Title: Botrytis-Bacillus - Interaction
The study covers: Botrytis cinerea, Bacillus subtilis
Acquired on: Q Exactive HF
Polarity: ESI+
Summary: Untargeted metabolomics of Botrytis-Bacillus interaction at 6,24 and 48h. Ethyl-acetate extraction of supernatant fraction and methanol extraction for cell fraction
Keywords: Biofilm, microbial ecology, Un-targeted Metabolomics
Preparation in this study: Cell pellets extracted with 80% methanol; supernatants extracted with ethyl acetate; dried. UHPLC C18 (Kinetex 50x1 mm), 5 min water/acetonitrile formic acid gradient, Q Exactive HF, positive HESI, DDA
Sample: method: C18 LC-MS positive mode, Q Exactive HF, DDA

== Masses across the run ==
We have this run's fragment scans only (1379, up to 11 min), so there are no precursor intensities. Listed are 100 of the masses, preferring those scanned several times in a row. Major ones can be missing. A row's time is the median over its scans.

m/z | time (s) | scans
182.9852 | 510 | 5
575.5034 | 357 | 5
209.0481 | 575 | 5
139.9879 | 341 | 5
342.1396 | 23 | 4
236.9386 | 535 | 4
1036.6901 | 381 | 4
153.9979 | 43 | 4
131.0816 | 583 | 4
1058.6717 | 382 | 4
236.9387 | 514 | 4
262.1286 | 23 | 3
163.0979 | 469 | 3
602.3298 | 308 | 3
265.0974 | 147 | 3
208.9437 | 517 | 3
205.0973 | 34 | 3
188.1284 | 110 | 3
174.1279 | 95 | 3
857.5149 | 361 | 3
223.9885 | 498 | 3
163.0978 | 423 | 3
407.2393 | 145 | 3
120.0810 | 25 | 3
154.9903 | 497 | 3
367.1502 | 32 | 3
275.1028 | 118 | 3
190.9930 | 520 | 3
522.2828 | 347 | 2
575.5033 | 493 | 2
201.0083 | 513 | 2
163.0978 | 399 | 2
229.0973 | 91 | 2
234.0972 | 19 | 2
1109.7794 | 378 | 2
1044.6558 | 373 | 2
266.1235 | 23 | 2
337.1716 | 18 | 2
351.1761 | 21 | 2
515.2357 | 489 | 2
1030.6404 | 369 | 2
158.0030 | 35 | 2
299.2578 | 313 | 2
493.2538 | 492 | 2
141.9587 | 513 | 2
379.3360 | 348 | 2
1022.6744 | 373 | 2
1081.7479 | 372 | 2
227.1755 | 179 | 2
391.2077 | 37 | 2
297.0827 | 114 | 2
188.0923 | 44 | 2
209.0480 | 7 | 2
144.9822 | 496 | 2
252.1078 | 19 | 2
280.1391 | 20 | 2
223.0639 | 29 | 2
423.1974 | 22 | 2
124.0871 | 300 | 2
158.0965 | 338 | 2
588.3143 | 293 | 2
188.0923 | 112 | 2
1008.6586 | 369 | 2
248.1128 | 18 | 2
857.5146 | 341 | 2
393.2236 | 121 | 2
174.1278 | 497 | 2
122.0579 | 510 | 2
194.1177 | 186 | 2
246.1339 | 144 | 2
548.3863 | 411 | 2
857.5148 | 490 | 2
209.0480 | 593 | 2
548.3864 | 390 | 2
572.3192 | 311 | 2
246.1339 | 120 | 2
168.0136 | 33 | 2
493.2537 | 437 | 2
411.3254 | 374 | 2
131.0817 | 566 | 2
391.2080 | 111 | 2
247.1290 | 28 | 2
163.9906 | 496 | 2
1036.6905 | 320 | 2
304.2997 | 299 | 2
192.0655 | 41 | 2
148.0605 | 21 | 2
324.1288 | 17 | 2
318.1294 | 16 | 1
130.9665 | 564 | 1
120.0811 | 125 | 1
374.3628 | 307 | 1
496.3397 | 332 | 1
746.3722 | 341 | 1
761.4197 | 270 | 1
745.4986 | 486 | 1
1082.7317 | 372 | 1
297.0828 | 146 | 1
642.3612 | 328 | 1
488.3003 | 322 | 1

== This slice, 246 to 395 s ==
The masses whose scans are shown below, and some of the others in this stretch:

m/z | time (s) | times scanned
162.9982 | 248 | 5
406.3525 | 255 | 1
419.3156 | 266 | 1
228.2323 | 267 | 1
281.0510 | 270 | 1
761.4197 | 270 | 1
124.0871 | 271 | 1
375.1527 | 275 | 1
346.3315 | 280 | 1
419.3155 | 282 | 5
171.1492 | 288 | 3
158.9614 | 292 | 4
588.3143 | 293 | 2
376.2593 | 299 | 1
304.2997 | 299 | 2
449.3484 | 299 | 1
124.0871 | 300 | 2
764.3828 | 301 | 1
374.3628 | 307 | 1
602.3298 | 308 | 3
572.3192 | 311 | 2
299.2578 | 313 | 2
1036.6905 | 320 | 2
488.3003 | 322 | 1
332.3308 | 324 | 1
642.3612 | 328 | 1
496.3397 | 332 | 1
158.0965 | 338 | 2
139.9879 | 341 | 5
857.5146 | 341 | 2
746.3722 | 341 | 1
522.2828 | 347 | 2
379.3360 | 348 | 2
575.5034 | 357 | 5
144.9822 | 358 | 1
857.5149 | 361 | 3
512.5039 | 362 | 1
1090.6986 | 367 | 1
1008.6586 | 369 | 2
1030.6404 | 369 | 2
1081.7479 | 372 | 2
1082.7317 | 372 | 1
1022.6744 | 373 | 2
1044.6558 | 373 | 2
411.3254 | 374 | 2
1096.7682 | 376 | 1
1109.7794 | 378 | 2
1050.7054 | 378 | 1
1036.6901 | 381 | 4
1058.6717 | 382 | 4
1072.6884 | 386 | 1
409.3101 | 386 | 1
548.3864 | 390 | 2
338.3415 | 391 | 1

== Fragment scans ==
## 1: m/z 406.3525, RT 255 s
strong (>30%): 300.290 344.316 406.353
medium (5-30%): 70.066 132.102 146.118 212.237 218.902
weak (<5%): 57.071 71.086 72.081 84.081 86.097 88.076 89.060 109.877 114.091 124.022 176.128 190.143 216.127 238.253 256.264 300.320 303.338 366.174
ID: Tentatively CCCCCCCCCCCCN(CCOCCO)CCOCCOCCO or a related isomer (C22H47NO5, [M+H]+). (p = 0.69).
Assigned peaks:
m/z 406.353 C22H48NO5+ precursor
m/z 344.316 C20H42NO3+ (loss of C2H6O2)
m/z 300.290 C18H38NO2+
m/z 256.264 C16H34NO+
m/z 146.118 C7H16NO2+
m/z 132.102 C6H14NO2+
m/z 86.097 C5H12N+
m/z 70.066 C4H8N+
m/z 57.071 C4H9+

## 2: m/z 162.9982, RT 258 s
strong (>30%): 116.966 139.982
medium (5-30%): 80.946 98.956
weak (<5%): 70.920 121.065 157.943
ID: Likely inorganic or metal-containing ion. (p = 0.80)

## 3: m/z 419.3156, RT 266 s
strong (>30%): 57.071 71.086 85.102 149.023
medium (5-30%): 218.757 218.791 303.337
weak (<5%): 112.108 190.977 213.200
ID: Ion C26H43O4+, likely [M+H]+ of C26H42O4; structure open. (p = 0.96). Class: Benzene and substituted derivatives.
Assigned peaks:
m/z 149.023 C8H5O3+
m/z 85.102 C6H13+
m/z 71.086 C5H11+
m/z 57.071 C4H9+

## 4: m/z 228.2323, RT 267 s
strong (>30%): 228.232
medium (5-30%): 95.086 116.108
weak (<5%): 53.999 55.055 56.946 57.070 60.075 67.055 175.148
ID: Ion C14H30NO+, likely [M+H]+ of C14H29NO; structure open. (p = 0.75).
Assigned peaks:
m/z 228.232 C14H30NO+ precursor
m/z 116.108 C6H14NO+
m/z 95.086 C7H11+
m/z 67.055 C5H7+
m/z 57.070 C4H9+
m/z 55.055 C4H7+
Candidates for C14H29NO [M+H]+, with the chance of each:
NN-Dimethyllauramide, CCCCCCCCCCCC(=O)N(C)C, p=11%
Tetradecanamide, CCCCCCCCCCCCCC(N)=O, p=8%
something else, p=81%

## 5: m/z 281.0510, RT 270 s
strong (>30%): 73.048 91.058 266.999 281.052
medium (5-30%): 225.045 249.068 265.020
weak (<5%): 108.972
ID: Likely siloxane background ion. (p = 0.95)

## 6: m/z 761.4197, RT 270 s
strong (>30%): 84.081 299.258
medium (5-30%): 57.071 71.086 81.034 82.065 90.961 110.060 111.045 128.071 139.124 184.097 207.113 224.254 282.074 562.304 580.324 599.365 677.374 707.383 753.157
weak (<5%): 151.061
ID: By mass alone: 128.071 C6H10NO2+, 111.045 C6H7O2+, 110.060 C6H8NO+, 84.081 C5H10N+, 82.065 C5H8N+, 81.034 C5H5O+, 71.086 C5H11+, 57.071 C4H9+. Often a marker: 84.081 (lysine or pipecolate immonium); isomers are possible.

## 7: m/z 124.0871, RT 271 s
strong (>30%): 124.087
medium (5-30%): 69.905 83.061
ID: Composition C6H10N3+; not identified further. This scan alone may not settle the call. (p = 0.95).
Assigned peaks:
m/z 124.087 C6H10N3+ precursor
m/z 83.061 C4H7N2+ (loss of C2H3N)

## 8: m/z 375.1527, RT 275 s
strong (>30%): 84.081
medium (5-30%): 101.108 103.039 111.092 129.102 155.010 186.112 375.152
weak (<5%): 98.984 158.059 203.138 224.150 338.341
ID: Formula candidates: C17H24N2NaO6+, score 0.09. By mass alone: 129.102 C6H13N2O+, 111.092 C6H11N2+, 103.039 C4H7O3+, 101.108 C5H13N2+, 84.081 C5H10N+. Often a marker: 84.081 (lysine or pipecolate immonium); isomers are possible.

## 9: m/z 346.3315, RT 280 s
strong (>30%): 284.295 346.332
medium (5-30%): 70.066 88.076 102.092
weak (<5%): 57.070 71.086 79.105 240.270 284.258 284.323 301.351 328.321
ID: Tentatively 2-[2-(2-hydroxyethoxy)ethyl-tetradecylamino]ethanol, CCCCCCCCCCCCCCN(CCO)CCOCCO or a related isomer (C20H43NO3, [M+H]+). (p = 0.53).
Assigned peaks:
m/z 346.332 C20H44NO3+ precursor
m/z 328.321 C20H42NO2+ (loss of H2O)
m/z 284.295 C18H38NO+ (loss of C2H6O2)
m/z 102.092 C5H12NO+
m/z 88.076 C4H10NO+
m/z 70.066 C4H8N+
m/z 57.070 C4H9+

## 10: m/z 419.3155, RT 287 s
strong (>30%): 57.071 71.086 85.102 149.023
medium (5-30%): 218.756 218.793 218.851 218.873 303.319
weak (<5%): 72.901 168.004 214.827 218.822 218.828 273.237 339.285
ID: Ion C26H43O4+, likely [M+H]+ of C26H42O4; structure open. (p = 0.95). Class: Benzene and substituted derivatives.
Assigned peaks:
m/z 149.023 C8H5O3+
m/z 85.102 C6H13+
m/z 71.086 C5H11+
m/z 57.071 C4H9+

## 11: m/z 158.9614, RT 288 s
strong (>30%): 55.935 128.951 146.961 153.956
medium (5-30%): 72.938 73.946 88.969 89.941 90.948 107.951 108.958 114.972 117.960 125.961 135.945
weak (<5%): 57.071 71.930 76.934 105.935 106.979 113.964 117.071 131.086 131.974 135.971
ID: Likely salt cluster ion. (p = 0.80)

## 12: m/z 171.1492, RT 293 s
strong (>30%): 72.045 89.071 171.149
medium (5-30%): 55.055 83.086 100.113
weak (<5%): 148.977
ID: Ion C9H19N2O+, likely [M+H]+ of C9H18N2O; structure open. (p = 0.89).
Assigned peaks:
m/z 171.149 C9H19N2O+ precursor
m/z 100.113 C6H14N+ (loss of C3H5NO)
m/z 89.071 C3H9N2O+ (loss of C6H10)
m/z 83.086 C6H11+ (loss of C3H8N2O)
m/z 72.045 C3H6NO+ (loss of C6H13N)
m/z 55.055 C4H7+
Candidates for C9H18N2O [M+H]+, with the chance of each:
3-Cyclohexyl-1,1-dimethylurea, CN(C)C(=O)NC1CCCCC1, p=28%
something else, p=72%

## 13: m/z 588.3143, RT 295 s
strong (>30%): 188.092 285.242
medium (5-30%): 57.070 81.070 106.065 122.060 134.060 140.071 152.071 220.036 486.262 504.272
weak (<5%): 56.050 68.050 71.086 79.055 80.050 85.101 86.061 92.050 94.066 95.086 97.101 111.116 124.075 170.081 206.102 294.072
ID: Best ion formula, uncertain: C25H51NO12P+. (p = 0.50).
Assigned peaks:
m/z 504.272 C24H43NO8P+
m/z 486.262 C24H41NO7P+
m/z 285.242 C17H33O3+
m/z 206.102 C8H16NO5+
m/z 188.092 C8H14NO4+
m/z 152.071 C8H10NO2+
m/z 140.071 C7H10NO2+
m/z 134.060 C8H8NO+
m/z 122.060 C7H8NO+
m/z 106.065 C7H8N+
m/z 95.086 C7H11+
m/z 85.101 C6H13+
m/z 81.070 C6H9+
m/z 71.086 C5H11+
m/z 57.070 C4H9+

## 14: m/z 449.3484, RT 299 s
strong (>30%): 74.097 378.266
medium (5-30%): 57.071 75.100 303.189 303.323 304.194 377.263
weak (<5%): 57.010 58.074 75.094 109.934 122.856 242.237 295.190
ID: By mass alone: 74.097 C4H12N+, 57.071 C4H9+.

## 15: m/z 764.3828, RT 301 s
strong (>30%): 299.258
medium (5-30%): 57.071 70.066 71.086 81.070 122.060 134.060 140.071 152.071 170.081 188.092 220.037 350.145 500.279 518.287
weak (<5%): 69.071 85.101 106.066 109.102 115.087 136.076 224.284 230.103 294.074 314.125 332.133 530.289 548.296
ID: By mass alone: 134.060 C8H8NO+, 122.060 C7H8NO+, 81.070 C6H9+, 71.086 C5H11+, 70.066 C4H8N+, 57.071 C4H9+.

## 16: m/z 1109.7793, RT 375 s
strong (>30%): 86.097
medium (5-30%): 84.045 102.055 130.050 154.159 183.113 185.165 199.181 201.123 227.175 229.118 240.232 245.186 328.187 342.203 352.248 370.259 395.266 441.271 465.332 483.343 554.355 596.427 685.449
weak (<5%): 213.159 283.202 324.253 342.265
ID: Ion C57H105N8O13+, likely [M+NH4]+ of C57H101N7O13; structure open. (p = 0.89).
Assigned peaks:
m/z 342.265 C19H36NO4+
m/z 324.253 C19H34NO3+
m/z 283.202 C15H27N2O3+
m/z 245.186 C12H25N2O3+
m/z 229.118 C10H17N2O4+
m/z 227.175 C12H23N2O2+
m/z 213.159 C11H21N2O2+
m/z 201.123 C9H17N2O3+
m/z 199.181 C11H23N2O+
m/z 185.165 C10H21N2O+
m/z 183.113 C9H15N2O2+
m/z 154.159 C10H20N+
m/z 130.050 C5H8NO3+
m/z 102.055 C4H8NO2+
m/z 86.097 C5H12N+
m/z 84.045 C4H6NO+

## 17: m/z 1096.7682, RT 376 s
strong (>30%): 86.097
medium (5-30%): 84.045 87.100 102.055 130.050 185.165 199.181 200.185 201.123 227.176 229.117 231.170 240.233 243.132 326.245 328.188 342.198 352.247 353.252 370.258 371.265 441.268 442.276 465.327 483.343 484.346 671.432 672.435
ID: Ion C56H103N8O13+, likely [M+NH4]+ of C56H99N7O13; structure open. The selected precursor is its M+1 isotope peak. (p = 0.72)

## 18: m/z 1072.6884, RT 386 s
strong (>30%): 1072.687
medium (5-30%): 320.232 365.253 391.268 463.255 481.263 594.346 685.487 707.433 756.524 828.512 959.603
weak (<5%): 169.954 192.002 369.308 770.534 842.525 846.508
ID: Likely Surfactin D, CC(C)CCCCCCCCCCC1CC(=O)NC(CCC(=O)O)C(=O)NC(CC(C)C)C(=O)NC(CC(C)C)C(=O)NC(C(C)C)C(=O)NC(CC(=O)O)C(=O)NC(CC(C)C)C(=O)NC(CC(C)C)C(=O)O1 or a close isomer (C54H95N7O13, [M+Na]+). (p = 0.90). Class: Peptidomimetics.
Assigned peaks:
m/z 1072.687 C54H95N7NaO13+ precursor
m/z 959.603 C48H84N6NaO12+
m/z 846.508 C43H73N3NaO12+
m/z 320.232 C16H31N3NaO2+
m/z 192.002 C5H3N3NaO4+
Candidates for C54H95N7O13 [M+Na]+, with the chance of each:
Surfactin D, CC(C)CCCCCCCCCCC1CC(=O)NC(CCC(=O)O)C(=O)NC(CC(C)C)C(=O)NC(CC(C)C)C(=O)NC(C(C)C)C(=O)NC(CC(=O)O)C(=O)NC(CC(C)C)C(=O)NC(CC(C)C)C(=O)O1, p=34%
CCC(C)CCCCCCCCC1CC(=O)NC(CCC(=O)OC)C(=O)NC(CC(C)C)C(=O)NC(CC(C)C)C(=O)NC(C(C)C)C(=O)NC(CC(=O)O)C(=O)NC(CC(C)C)C(=O)NC(CC(C)C)C(=O)O1, p=9%
CCCC1NC(=O)C(CCC(=O)O)NC(=O)CC(CCCCCCCCCCCC(C)C)OC(=O)C(C(C)C)NC(=O)C(CC(C)C)NC(=O)C(CC(=O)O)NC(=O)C(CC(C)C)NC(=O)C(CC(C)C)NC1=O, p=7%
CCC(C)C1NC(=O)C(CC(C)C)NC(=O)C(CC(=O)O)NC(=O)C(C(C)C)NC(=O)C(CC(C)C)NC(=O)C(CC(C)C)NC(=O)C(CCC(=O)O)NC(=O)CC(CCCCCCCCCCC(C)C)OC1=O (in silico), p=4%
CCC(C)CCCCCCCCC1CC(=O)NC(CCC(=O)OC)C(=O)NC(CC(C)C)C(=O)NC(CC(C)C)C(=O)NC(C(C)C)C(=O)NC(CC(=O)O)C(=O)NC(CC(C)C)C(=O)NC(C(C)CC)C(=O)O1, p=4%
something else, p=42%

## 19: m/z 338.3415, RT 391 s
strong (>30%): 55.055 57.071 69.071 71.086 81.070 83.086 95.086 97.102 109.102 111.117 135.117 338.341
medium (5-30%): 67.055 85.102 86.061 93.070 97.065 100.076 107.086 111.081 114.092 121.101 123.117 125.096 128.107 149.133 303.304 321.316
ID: Ion C22H44NO+, likely [M+H]+ of C22H43NO; structure open. (p = 0.94).
Assigned peaks:
m/z 338.341 C22H44NO+ precursor
m/z 321.316 C22H41O+ (loss of NH3)
m/z 149.133 C11H17+
m/z 135.117 C10H15+
m/z 128.107 C7H14NO+
m/z 125.096 C8H13O+
m/z 123.117 C9H15+
m/z 121.101 C9H13+
m/z 114.092 C6H12NO+
m/z 111.117 C8H15+
m/z 111.081 C7H11O+
m/z 109.102 C8H13+
m/z 107.086 C8H11+
m/z 100.076 C5H10NO+
m/z 97.102 C7H13+
m/z 97.065 C6H9O+
m/z 95.086 C7H11+
m/z 93.070 C7H9+
m/z 86.061 C4H8NO+
m/z 85.102 C6H13+
m/z 83.086 C6H11+
m/z 81.070 C6H9+
m/z 71.086 C5H11+
m/z 69.071 C5H9+
m/z 67.055 C5H7+
m/z 57.071 C4H9+
m/z 55.055 C4H7+

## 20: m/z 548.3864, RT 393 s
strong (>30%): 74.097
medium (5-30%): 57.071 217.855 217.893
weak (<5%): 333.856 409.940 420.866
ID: Formula candidates: C32H55NO4P+, score 0.12. By mass alone: 74.097 C4H12N+.

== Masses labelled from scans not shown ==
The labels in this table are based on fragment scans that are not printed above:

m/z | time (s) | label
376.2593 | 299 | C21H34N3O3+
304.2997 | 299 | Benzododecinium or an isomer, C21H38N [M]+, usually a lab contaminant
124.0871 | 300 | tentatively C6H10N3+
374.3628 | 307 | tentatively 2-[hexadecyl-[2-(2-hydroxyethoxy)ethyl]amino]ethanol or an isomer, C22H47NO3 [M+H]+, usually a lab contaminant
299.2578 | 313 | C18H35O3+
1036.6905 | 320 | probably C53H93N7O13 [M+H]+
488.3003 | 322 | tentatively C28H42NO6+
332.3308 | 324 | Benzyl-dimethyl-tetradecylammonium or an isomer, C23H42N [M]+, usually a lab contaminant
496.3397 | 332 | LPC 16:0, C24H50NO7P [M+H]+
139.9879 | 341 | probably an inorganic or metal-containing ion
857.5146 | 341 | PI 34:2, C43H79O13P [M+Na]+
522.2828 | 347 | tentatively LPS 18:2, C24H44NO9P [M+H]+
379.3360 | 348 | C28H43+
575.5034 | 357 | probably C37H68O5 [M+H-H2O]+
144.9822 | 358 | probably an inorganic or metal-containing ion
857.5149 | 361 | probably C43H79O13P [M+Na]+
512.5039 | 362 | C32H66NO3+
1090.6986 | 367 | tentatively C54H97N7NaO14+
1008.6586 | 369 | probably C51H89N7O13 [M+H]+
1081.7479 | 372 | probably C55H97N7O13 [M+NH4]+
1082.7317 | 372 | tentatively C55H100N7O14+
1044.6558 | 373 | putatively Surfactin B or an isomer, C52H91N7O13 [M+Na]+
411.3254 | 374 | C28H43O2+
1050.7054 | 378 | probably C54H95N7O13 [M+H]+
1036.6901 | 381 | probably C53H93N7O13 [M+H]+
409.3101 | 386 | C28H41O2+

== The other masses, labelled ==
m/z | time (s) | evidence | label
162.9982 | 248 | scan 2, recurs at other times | probably an inorganic or metal-containing ion (perhaps background, or a peak's tail)
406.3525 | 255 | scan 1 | tentatively CCCCCCCCCCCCN(CCOCCO)CCOCCOCCO or an isomer, C22H47NO5 [M+H]+, usually a lab contaminant
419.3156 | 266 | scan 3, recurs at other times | probably C26H42O4 [M+H]+ (perhaps background, or a peak's tail)
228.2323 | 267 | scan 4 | probably C14H29NO [M+H]+
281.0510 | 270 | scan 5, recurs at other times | probably a siloxane background ion (perhaps background, or a peak's tail)
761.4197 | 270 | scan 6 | unassigned
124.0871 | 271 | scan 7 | probably C6H10N3+
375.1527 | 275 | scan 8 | unassigned
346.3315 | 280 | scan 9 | tentatively 2-[2-(2-hydroxyethoxy)ethyl-tetradecylamino]ethanol or an isomer, C20H43NO3 [M+H]+, usually a lab contaminant
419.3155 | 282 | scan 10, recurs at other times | probably C26H42O4 [M+H]+ (perhaps background, or a peak's tail)
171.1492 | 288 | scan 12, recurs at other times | probably C9H18N2O [M+H]+ (perhaps background, or a peak's tail)
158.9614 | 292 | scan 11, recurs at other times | probably a salt cluster ion (perhaps background, or a peak's tail)
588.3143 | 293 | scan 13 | tentatively C25H51NO12P+
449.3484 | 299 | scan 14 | unassigned
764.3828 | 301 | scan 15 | unassigned
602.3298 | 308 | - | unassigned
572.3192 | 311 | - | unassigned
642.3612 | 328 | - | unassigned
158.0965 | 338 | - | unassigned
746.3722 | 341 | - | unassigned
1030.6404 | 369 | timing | probably [M+Na]+ of the molecule that gives 1008.6586 (C51H89N7O13)
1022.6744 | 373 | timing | probably [M+H]+ of the molecule that gives 1044.6558 (putatively Surfactin B or an isomer)
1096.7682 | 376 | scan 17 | perhaps an isotope peak of C56H103N8O13+
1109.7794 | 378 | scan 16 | probably C57H101N7O13 [M+NH4]+
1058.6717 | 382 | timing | probably [M+Na]+ of the molecule that gives 1036.6901 (C53H93N7O13)
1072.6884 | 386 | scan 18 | likely Surfactin D or an isomer, C54H95N7O13 [M+Na]+
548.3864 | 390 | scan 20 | unassigned
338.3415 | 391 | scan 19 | probably C22H43NO [M+H]+

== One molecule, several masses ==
- At 369 s, 2 masses probably come from one molecule, C51H89N7O13: 1008.6586 [M+H]+ and 1030.6404 [M+Na]+.
- At 373 s, 2 masses probably come from one molecule, putatively Surfactin B or an isomer (C52H91N7O13): 1044.6558 [M+Na]+ and 1022.6744 [M+H]+.
- At 381 s, 2 masses probably come from one molecule, C53H93N7O13: 1036.6901 [M+H]+ and 1058.6717 [M+Na]+.